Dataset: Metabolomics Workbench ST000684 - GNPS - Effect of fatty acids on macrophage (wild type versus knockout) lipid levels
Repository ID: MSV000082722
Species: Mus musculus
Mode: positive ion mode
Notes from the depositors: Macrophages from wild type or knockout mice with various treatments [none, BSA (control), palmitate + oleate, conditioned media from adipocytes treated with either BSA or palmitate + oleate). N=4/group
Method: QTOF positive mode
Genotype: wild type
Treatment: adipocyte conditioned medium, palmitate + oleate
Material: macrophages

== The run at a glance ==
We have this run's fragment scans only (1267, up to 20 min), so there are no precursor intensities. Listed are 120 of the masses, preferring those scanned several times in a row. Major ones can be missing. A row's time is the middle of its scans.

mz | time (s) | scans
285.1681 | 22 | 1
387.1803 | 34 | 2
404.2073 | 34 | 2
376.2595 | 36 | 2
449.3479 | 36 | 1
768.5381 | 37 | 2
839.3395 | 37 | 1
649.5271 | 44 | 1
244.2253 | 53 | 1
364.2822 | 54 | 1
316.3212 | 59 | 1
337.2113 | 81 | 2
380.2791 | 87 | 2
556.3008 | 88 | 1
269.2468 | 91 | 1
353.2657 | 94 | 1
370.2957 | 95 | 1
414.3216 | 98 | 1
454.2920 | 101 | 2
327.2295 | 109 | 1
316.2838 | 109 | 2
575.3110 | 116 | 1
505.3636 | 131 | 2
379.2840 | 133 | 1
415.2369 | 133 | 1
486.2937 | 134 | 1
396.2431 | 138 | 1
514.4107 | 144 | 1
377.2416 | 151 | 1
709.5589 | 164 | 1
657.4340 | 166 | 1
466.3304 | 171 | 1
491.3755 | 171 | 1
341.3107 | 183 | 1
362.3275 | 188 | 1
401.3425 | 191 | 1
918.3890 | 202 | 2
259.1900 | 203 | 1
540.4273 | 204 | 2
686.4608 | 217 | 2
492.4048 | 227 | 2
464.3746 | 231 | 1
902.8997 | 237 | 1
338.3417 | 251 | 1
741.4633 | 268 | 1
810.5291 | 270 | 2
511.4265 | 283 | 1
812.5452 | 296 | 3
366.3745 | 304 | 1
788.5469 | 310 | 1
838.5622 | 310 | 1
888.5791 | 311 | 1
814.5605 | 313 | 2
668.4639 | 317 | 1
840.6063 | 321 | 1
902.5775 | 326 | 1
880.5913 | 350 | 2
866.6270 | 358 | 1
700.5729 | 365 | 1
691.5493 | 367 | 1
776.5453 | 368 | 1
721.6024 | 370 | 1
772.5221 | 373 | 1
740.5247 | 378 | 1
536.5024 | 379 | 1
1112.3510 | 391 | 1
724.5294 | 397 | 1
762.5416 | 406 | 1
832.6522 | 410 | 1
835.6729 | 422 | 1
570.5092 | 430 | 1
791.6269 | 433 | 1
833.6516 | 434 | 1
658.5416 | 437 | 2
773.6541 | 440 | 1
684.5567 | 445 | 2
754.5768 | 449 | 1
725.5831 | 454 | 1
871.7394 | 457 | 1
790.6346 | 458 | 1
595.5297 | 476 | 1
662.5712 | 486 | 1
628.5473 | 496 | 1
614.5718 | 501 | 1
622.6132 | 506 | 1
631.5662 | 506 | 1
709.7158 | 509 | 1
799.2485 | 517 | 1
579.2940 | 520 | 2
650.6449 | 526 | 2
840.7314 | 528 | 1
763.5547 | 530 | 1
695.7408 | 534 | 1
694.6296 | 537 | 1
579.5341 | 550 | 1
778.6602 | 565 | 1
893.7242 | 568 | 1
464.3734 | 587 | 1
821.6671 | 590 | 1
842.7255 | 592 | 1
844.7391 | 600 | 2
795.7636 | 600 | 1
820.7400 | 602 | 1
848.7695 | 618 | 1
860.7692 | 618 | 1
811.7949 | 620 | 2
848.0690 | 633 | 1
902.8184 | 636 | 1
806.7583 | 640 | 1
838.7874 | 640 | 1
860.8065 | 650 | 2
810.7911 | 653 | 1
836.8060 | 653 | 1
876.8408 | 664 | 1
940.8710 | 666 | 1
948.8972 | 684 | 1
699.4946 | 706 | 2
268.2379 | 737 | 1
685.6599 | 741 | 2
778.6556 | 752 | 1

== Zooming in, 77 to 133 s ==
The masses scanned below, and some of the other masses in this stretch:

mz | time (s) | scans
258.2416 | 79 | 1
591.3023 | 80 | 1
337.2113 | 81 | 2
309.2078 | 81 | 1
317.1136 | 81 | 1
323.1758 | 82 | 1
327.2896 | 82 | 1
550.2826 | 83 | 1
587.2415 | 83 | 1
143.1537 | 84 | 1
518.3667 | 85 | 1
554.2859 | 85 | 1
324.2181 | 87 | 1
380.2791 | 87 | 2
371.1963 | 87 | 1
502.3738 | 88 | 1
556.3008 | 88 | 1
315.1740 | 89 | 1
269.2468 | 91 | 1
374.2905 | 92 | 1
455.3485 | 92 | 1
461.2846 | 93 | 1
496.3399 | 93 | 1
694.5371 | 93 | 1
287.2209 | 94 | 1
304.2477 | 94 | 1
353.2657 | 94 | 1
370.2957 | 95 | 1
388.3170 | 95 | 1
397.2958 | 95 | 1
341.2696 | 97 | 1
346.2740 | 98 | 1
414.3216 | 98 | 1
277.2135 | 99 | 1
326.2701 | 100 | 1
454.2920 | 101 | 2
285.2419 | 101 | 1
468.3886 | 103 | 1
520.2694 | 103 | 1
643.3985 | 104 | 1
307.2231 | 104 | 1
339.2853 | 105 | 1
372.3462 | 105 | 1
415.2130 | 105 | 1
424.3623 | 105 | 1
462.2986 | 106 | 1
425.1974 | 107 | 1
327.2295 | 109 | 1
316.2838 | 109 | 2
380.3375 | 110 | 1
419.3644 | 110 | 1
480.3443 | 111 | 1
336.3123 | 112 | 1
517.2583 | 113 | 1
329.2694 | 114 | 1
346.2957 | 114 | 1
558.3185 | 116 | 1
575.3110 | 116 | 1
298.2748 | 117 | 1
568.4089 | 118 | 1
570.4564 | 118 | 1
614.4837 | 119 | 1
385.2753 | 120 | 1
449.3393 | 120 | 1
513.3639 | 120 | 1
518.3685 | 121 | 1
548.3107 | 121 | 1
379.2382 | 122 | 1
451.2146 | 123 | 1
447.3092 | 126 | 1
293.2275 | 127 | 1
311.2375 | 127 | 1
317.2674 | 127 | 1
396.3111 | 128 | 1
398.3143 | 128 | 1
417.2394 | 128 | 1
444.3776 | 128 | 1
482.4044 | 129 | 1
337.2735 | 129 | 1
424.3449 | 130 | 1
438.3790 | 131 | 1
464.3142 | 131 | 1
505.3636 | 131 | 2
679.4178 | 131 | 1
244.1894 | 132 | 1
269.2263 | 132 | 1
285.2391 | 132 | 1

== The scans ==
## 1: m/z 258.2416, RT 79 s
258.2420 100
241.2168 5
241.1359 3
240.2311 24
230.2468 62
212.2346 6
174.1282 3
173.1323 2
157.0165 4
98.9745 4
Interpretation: Best ion formula, uncertain: C15H32NO2+. Estimated probability 0.79.
Peaks: 258.2420 C15H32NO2+ (precursor); 241.2168 C15H29O2+; 240.2311 C15H30NO+; 230.2468 C14H32NO+

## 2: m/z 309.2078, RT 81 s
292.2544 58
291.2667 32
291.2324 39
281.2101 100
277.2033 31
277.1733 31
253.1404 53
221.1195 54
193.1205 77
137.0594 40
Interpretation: No confident match or formula.

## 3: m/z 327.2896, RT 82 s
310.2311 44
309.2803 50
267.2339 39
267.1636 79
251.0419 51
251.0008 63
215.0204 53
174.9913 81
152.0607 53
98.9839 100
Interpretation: Best ion formula, uncertain: C20H39O3+.

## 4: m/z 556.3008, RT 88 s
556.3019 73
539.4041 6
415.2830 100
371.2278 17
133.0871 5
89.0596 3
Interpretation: Best ion formula, uncertain: C28H47NO8P+. Estimated probability 0.75. Class: Glycerophospholipids.
Peaks: 556.3019 C28H47NO8P+ (precursor); 415.2830 C26H39O4+

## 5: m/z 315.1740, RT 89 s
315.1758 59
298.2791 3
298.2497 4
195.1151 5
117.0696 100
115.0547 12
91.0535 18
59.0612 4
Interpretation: Fragments with one fitting formula: 117.0696 C9H9+, 115.0547 C9H7+, 91.0535 C7H7+. Often a marker: 91.0535 (benzyl or tropylium); isomers are possible.

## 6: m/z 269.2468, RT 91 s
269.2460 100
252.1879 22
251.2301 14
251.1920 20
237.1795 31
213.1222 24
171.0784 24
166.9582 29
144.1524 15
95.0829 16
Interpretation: Not annotated.

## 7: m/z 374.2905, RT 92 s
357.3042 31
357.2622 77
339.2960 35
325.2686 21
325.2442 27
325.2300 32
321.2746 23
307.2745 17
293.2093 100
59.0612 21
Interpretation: Losses from the precursor: NH3 to 357.2622. Fragments with one fitting formula: 59.0612 C2H7N2+.

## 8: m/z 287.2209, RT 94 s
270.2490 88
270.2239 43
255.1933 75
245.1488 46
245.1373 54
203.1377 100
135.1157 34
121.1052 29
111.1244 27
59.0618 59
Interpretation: Losses from the precursor: CH4O to 255.1933.

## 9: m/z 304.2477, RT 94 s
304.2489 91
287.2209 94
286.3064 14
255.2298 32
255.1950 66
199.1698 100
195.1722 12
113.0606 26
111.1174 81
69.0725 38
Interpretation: [M+NH4]+ of C16H30O4, probably 2,2,4-Trimethyl-1,3-pentadienol diisobutyrate, CC(C)C(=O)OCC(C)(C)C(OC(=O)C(C)C)C(C)C. Estimated probability 0.80. Class: Carboxylic acids and derivatives.
Possible structures for C16H30O4 [M+NH4]+ (probability): 0.80 2,2,4-Trimethyl-1,3-pentadienol diisobutyrate, CC(C)C(=O)OCC(C)(C)C(OC(=O)C(C)C)C(C)C; 0.20 none of these
Peaks: 304.2489 C16H34NO4+ (precursor); 287.2209 C16H31O4+; 255.1950 C15H27O3+; 199.1698 C12H23O2+; 113.0606 C6H9O2+; 111.1174 C8H15+

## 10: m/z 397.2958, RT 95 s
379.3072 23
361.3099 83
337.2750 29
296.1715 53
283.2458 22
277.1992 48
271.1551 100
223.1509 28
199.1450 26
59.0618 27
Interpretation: Losses from the precursor: C2H4O2 to 337.2750.

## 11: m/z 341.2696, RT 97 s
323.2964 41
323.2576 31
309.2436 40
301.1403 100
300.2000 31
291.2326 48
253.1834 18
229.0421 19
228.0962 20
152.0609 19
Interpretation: Best ion formula, uncertain: C20H37O4+.

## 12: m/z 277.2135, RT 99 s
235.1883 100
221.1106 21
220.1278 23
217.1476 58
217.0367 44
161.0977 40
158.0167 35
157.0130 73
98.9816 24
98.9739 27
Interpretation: Not annotated.

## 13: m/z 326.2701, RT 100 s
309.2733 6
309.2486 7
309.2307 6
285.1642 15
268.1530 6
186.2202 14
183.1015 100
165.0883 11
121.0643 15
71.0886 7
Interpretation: Formula candidates: C19H36NO3+, score 0.58. The first would be C19H35NO3 as [M+H]+. Under C19H36NO3+: assigned ions: 186.2202 C12H28N+, 183.1015 C10H15O3+, 121.0643 C8H9O+.

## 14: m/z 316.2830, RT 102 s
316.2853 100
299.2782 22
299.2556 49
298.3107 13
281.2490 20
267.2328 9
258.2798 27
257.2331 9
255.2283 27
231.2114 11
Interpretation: Losses from the precursor: NH3 to 299.2556.

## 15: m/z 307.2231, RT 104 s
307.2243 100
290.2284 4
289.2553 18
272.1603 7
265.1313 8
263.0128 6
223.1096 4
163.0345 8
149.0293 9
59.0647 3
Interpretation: No confident match or formula.

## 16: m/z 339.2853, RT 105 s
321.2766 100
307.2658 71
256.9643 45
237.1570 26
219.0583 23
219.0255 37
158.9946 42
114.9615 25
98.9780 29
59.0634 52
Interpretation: Unassigned.

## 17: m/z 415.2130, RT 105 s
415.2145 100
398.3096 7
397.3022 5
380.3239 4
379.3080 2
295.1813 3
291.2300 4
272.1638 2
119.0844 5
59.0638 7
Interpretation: Not annotated.

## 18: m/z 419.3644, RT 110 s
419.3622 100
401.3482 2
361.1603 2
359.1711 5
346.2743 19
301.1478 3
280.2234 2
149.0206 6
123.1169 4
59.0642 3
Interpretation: Best ion formula, uncertain: C26H47N2O2+.

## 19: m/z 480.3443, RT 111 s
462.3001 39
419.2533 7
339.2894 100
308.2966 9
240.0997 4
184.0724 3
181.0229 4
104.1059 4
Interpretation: Best ion formula, uncertain: C24H51NO6P+. Estimated probability 0.57.
Peaks: 339.2894 C21H39O3+; 240.0997 C8H19NO5P+; 104.1059 C5H14NO+

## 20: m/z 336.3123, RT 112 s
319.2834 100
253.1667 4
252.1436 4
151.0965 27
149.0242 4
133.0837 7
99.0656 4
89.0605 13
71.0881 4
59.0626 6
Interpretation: Losses from the precursor: NH3 to 319.2834. Fragments with one fitting formula: 89.0605 C4H9O2+.

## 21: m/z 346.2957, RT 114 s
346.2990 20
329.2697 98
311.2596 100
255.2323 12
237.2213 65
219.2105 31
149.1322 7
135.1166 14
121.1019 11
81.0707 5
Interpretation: C19H40NO4+; most likely C19H36O4 as [M+NH4]+. No structure assigned. Estimated probability 0.98. Class: Glycerolipids.
Peaks: 329.2697 C19H37O4+; 311.2596 C19H35O3+; 255.2323 C16H31O2+; 237.2213 C16H29O+; 219.2105 C16H27+; 149.1322 C11H17+; 135.1166 C10H15+; 121.1019 C9H13+; 81.0707 C6H9+

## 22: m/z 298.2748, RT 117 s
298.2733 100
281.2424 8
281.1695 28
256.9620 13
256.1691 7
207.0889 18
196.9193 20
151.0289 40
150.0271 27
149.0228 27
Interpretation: Best ion formula, uncertain: C18H36NO2+. A better scan would help confirm this. Some main peaks are unassigned, so the spectrum may be mixed.

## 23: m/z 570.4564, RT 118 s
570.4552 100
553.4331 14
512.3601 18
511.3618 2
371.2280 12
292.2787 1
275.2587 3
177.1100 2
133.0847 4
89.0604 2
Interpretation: C29H64NO9+; most likely C29H60O9 as [M+NH4]+. No structure assigned. Estimated probability 0.73.
Possible structures for C29H60O9 [M+NH4]+ (probability): 0.27 CCCCCCCCCCCC(C)OCCOCCOCCOCCOCCOCCOCCOCCO; 0.14 CCCCCCCCCCCCCOCCOCCOCCOCCOCCOCCOCCOCCO; 0.05 CC(C)CCCCCCCCCCOCCOCCOCCOCCOCCOCCOCCOCCO; 0.54 none of these
Peaks: 570.4552 C29H64NO9+ (precursor); 553.4331 C29H61O9+; 371.2280 C16H35O9+; 275.2587 C16H35O3+; 133.0847 C6H13O3+; 89.0604 C4H9O2+

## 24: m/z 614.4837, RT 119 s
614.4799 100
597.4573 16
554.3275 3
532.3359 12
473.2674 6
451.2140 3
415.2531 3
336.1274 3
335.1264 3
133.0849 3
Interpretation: C31H68NO10+; most likely C31H64O10 as [M+NH4]+. No structure assigned.

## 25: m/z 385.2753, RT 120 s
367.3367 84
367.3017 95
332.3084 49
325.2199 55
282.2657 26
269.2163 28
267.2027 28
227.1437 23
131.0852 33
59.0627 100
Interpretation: Fragments with one fitting formula: 131.0852 C10H11+.

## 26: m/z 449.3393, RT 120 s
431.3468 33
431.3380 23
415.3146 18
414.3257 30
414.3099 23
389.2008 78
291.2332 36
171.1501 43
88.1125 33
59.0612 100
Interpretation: Fragments with one fitting formula: 171.1501 C9H19N2O+, 88.1125 C5H14N+, 59.0612 C2H7N2+.

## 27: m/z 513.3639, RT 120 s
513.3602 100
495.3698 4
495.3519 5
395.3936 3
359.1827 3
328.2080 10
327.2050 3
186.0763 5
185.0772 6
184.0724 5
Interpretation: Losses from the precursor: H2O to 495.3519.

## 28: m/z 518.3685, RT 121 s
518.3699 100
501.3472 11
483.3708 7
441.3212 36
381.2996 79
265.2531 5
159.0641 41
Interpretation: Tentatively 2,3-diacetyloxypropyl 12-acetyloxyoctadecanoate, CCCCCCC(CCCCCCCCCCC(=O)OCC(COC(C)=O)OC(C)=O)OC(C)=O or a related isomer (C27H48O8, [M+NH4]+). Estimated probability 0.52.
Possible structures for C27H48O8 [M+NH4]+ (probability): 0.39 2,3-diacetyloxypropyl 12-acetyloxyoctadecanoate, CCCCCCC(CCCCCCCCCCC(=O)OCC(COC(C)=O)OC(C)=O)OC(C)=O; 0.07 1,3-diacetyloxypropan-2-yl 12-acetyloxyoctadecanoate, CCCCCCC(CCCCCCCCCCC(=O)OC(COC(C)=O)COC(C)=O)OC(C)=O; 0.04 2,3-diacetyloxypropyl 10-acetyloxyoctadecanoate, CCCCCCCCC(CCCCCCCCC(=O)OCC(COC(C)=O)OC(C)=O)OC(C)=O; 0.50 none of these
Peaks: 518.3699 C27H52NO8+ (precursor); 441.3212 C25H45O6+; 381.2996 C23H41O4+; 265.2531 C18H33O+; 159.0641 C7H11O4+

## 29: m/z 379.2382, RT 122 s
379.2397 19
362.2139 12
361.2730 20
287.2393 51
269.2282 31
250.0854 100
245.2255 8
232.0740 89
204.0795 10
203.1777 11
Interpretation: Composition C24H31N2O2+; not identified further. A better scan would help confirm this.

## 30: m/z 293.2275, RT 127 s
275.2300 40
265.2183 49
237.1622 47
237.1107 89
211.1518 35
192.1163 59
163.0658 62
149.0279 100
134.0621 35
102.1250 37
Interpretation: Best ion formula, uncertain: C22H29+. Another ion of the same compound would help confirm this.

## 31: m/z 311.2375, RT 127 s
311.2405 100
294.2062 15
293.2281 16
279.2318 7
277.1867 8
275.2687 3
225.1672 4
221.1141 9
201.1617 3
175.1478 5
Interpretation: Not annotated.

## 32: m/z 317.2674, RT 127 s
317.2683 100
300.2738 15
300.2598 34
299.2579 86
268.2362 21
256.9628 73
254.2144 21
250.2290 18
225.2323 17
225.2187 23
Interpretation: C18H37O4+; most likely C18H36O4 as [M+H]+. No structure assigned.

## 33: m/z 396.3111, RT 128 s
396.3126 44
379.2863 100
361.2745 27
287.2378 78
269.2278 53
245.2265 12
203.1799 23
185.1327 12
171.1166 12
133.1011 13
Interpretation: A weak lead: MG 20:4, C23H38O4, [M+NH4]+. Estimated probability 0.65.
Peaks: 396.3126 C23H42NO4+ (precursor); 379.2863 C23H39O4+; 361.2745 C23H37O3+; 287.2378 C20H31O+; 269.2278 C20H29+; 245.2265 C18H29+; 203.1799 C15H23+; 185.1327 C14H17+; 171.1166 C13H15+; 133.1011 C10H13+

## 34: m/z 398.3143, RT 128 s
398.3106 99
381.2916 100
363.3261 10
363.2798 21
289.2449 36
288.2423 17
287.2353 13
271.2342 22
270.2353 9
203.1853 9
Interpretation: No annotation.

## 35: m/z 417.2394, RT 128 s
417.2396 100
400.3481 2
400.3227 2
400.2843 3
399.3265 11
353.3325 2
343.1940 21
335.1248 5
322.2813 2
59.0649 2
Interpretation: Appears at about the same time as scan 33, and the two masses fit one molecule, C23H38O4, as [M+NH4]+ there and [M+K]+ here. That would make the ion C23H38KO4+.

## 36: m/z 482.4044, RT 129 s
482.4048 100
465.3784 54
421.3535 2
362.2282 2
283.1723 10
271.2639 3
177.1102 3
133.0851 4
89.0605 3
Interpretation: Best ion formula, uncertain: C25H56NO7+. This spectrum alone may not be enough to confirm it. Estimated probability 0.52.
Possible structures for C25H52O7 [M+NH4]+ (probability): 0.09 CCCCCCCCCCCCCOCCOCCOCCOCCOCCOCCO; 0.03 CCCCCCCCCCCC(C)OCCOCCOCCOCCOCCOCCO (in silico); 0.88 none of these
Peaks: 482.4048 C25H56NO7+ (precursor); 465.3784 C25H53O7+

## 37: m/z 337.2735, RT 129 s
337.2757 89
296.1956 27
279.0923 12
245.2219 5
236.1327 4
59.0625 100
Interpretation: Best ion formula, uncertain: C21H37O3+.

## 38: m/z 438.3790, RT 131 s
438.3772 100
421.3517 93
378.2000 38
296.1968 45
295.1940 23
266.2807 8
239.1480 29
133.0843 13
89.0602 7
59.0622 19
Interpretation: C23H52NO6+; most likely C23H48O6 as [M+NH4]+. No structure assigned.

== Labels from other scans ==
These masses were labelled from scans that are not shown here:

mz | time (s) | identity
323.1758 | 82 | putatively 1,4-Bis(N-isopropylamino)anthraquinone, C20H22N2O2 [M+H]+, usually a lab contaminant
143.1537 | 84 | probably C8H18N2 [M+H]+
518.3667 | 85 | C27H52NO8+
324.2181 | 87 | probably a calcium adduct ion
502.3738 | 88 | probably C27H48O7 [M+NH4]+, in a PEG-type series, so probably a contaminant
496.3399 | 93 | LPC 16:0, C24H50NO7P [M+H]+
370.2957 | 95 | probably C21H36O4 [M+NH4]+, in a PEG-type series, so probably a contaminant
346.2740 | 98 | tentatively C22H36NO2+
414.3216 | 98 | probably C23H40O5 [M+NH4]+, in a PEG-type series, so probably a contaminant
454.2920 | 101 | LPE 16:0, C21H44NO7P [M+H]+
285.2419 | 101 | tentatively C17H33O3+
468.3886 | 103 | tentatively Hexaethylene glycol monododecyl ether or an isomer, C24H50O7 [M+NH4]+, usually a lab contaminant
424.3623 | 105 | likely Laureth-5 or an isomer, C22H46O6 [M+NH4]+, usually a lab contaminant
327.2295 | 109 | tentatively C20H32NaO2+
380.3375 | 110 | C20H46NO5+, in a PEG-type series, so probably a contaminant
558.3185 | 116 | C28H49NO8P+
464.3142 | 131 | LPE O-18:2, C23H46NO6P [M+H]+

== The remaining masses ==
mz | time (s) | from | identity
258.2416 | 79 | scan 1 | tentatively C15H32NO2+
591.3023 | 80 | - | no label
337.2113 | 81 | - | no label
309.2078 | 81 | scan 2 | no label
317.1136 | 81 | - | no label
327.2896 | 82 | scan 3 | tentatively C20H39O3+
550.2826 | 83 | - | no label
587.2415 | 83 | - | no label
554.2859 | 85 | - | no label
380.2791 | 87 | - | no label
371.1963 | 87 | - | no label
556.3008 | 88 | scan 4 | tentatively C28H47NO8P+
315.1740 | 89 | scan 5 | no label
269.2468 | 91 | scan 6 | no label
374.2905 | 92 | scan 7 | no label
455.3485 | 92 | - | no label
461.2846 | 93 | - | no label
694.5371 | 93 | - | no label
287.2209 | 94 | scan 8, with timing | probably [M+H]+ of the molecule that gives 304.2477 (C16H30O4), usually a lab contaminant
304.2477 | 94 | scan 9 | likely 2,2,4-Trimethyl-1,3-pentadienol diisobutyrate, C16H30O4 [M+NH4]+, usually a lab contaminant
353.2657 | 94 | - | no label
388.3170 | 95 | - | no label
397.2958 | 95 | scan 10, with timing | probably [M+H]+ of the molecule that gives 414.3216 (C23H40O5), in a PEG-type series, so probably a contaminant
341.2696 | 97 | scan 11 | tentatively C20H37O4+
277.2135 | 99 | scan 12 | no label
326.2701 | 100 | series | probably a PEG-type polymer or detergent, in a series 44.026 Da apart in neutral mass
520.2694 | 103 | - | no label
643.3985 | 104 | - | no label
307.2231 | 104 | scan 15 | no label
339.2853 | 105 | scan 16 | no label
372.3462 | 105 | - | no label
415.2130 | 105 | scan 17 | no label
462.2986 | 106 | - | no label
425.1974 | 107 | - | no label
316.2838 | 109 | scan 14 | no label
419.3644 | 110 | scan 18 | tentatively C26H47N2O2+
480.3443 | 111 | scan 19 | tentatively C24H51NO6P+
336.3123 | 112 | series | probably a PEG-type polymer or detergent, in a series 44.026 Da apart in neutral mass
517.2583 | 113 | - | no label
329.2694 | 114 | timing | probably [M+H]+ of the molecule that gives 346.2957 (C19H36O4)
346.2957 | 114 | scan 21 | probably C19H36O4 [M+NH4]+
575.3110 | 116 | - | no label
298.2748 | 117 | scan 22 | tentatively C18H36NO2+ (the spectrum may be mixed)
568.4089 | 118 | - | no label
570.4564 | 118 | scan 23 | probably C29H60O9 [M+NH4]+
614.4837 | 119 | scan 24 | probably C31H64O10 [M+NH4]+
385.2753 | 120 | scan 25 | no label
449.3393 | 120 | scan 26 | no label
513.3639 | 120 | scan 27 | no label
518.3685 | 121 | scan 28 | tentatively 2,3-diacetyloxypropyl 12-acetyloxyoctadecanoate or an isomer, C27H48O8 [M+NH4]+
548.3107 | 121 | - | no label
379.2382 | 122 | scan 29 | probably C24H31N2O2+
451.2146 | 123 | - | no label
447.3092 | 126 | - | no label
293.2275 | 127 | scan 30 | tentatively C22H29+
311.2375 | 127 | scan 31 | no label
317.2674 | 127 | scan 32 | probably C18H36O4 [M+H]+
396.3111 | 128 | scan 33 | tentatively MG 20:4, C23H38O4 [M+NH4]+
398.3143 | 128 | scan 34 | no label
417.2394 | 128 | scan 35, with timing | probably [M+K]+ of the molecule that gives 396.3111 (tentatively MG 20:4)
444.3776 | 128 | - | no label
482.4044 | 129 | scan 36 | tentatively C25H56NO7+
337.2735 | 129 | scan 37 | tentatively C21H37O3+
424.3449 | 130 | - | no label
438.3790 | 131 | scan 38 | probably C23H48O6 [M+NH4]+
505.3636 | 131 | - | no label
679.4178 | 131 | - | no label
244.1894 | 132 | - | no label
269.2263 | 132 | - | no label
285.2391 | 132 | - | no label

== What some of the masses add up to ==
- At 94 s, 2 masses probably come from one molecule, likely 2,2,4-Trimethyl-1,3-pentadienol diisobutyrate (C16H30O4), usually a lab contaminant: 304.2477 [M+NH4]+ and 287.2209 [M+H]+.
- At 98 s, 2 masses probably come from one molecule, C23H40O5, in a PEG-type series, so probably a contaminant: 414.3216 [M+NH4]+ and 397.2958 [M+H]+.
- At 114 s, 2 masses probably come from one molecule, C19H36O4: 346.2957 [M+NH4]+ and 329.2694 [M+H]+.
- At 128 s, 2 masses probably come from one molecule, tentatively MG 20:4 (C23H38O4): 396.3111 [M+NH4]+ and 417.2394 [M+K]+.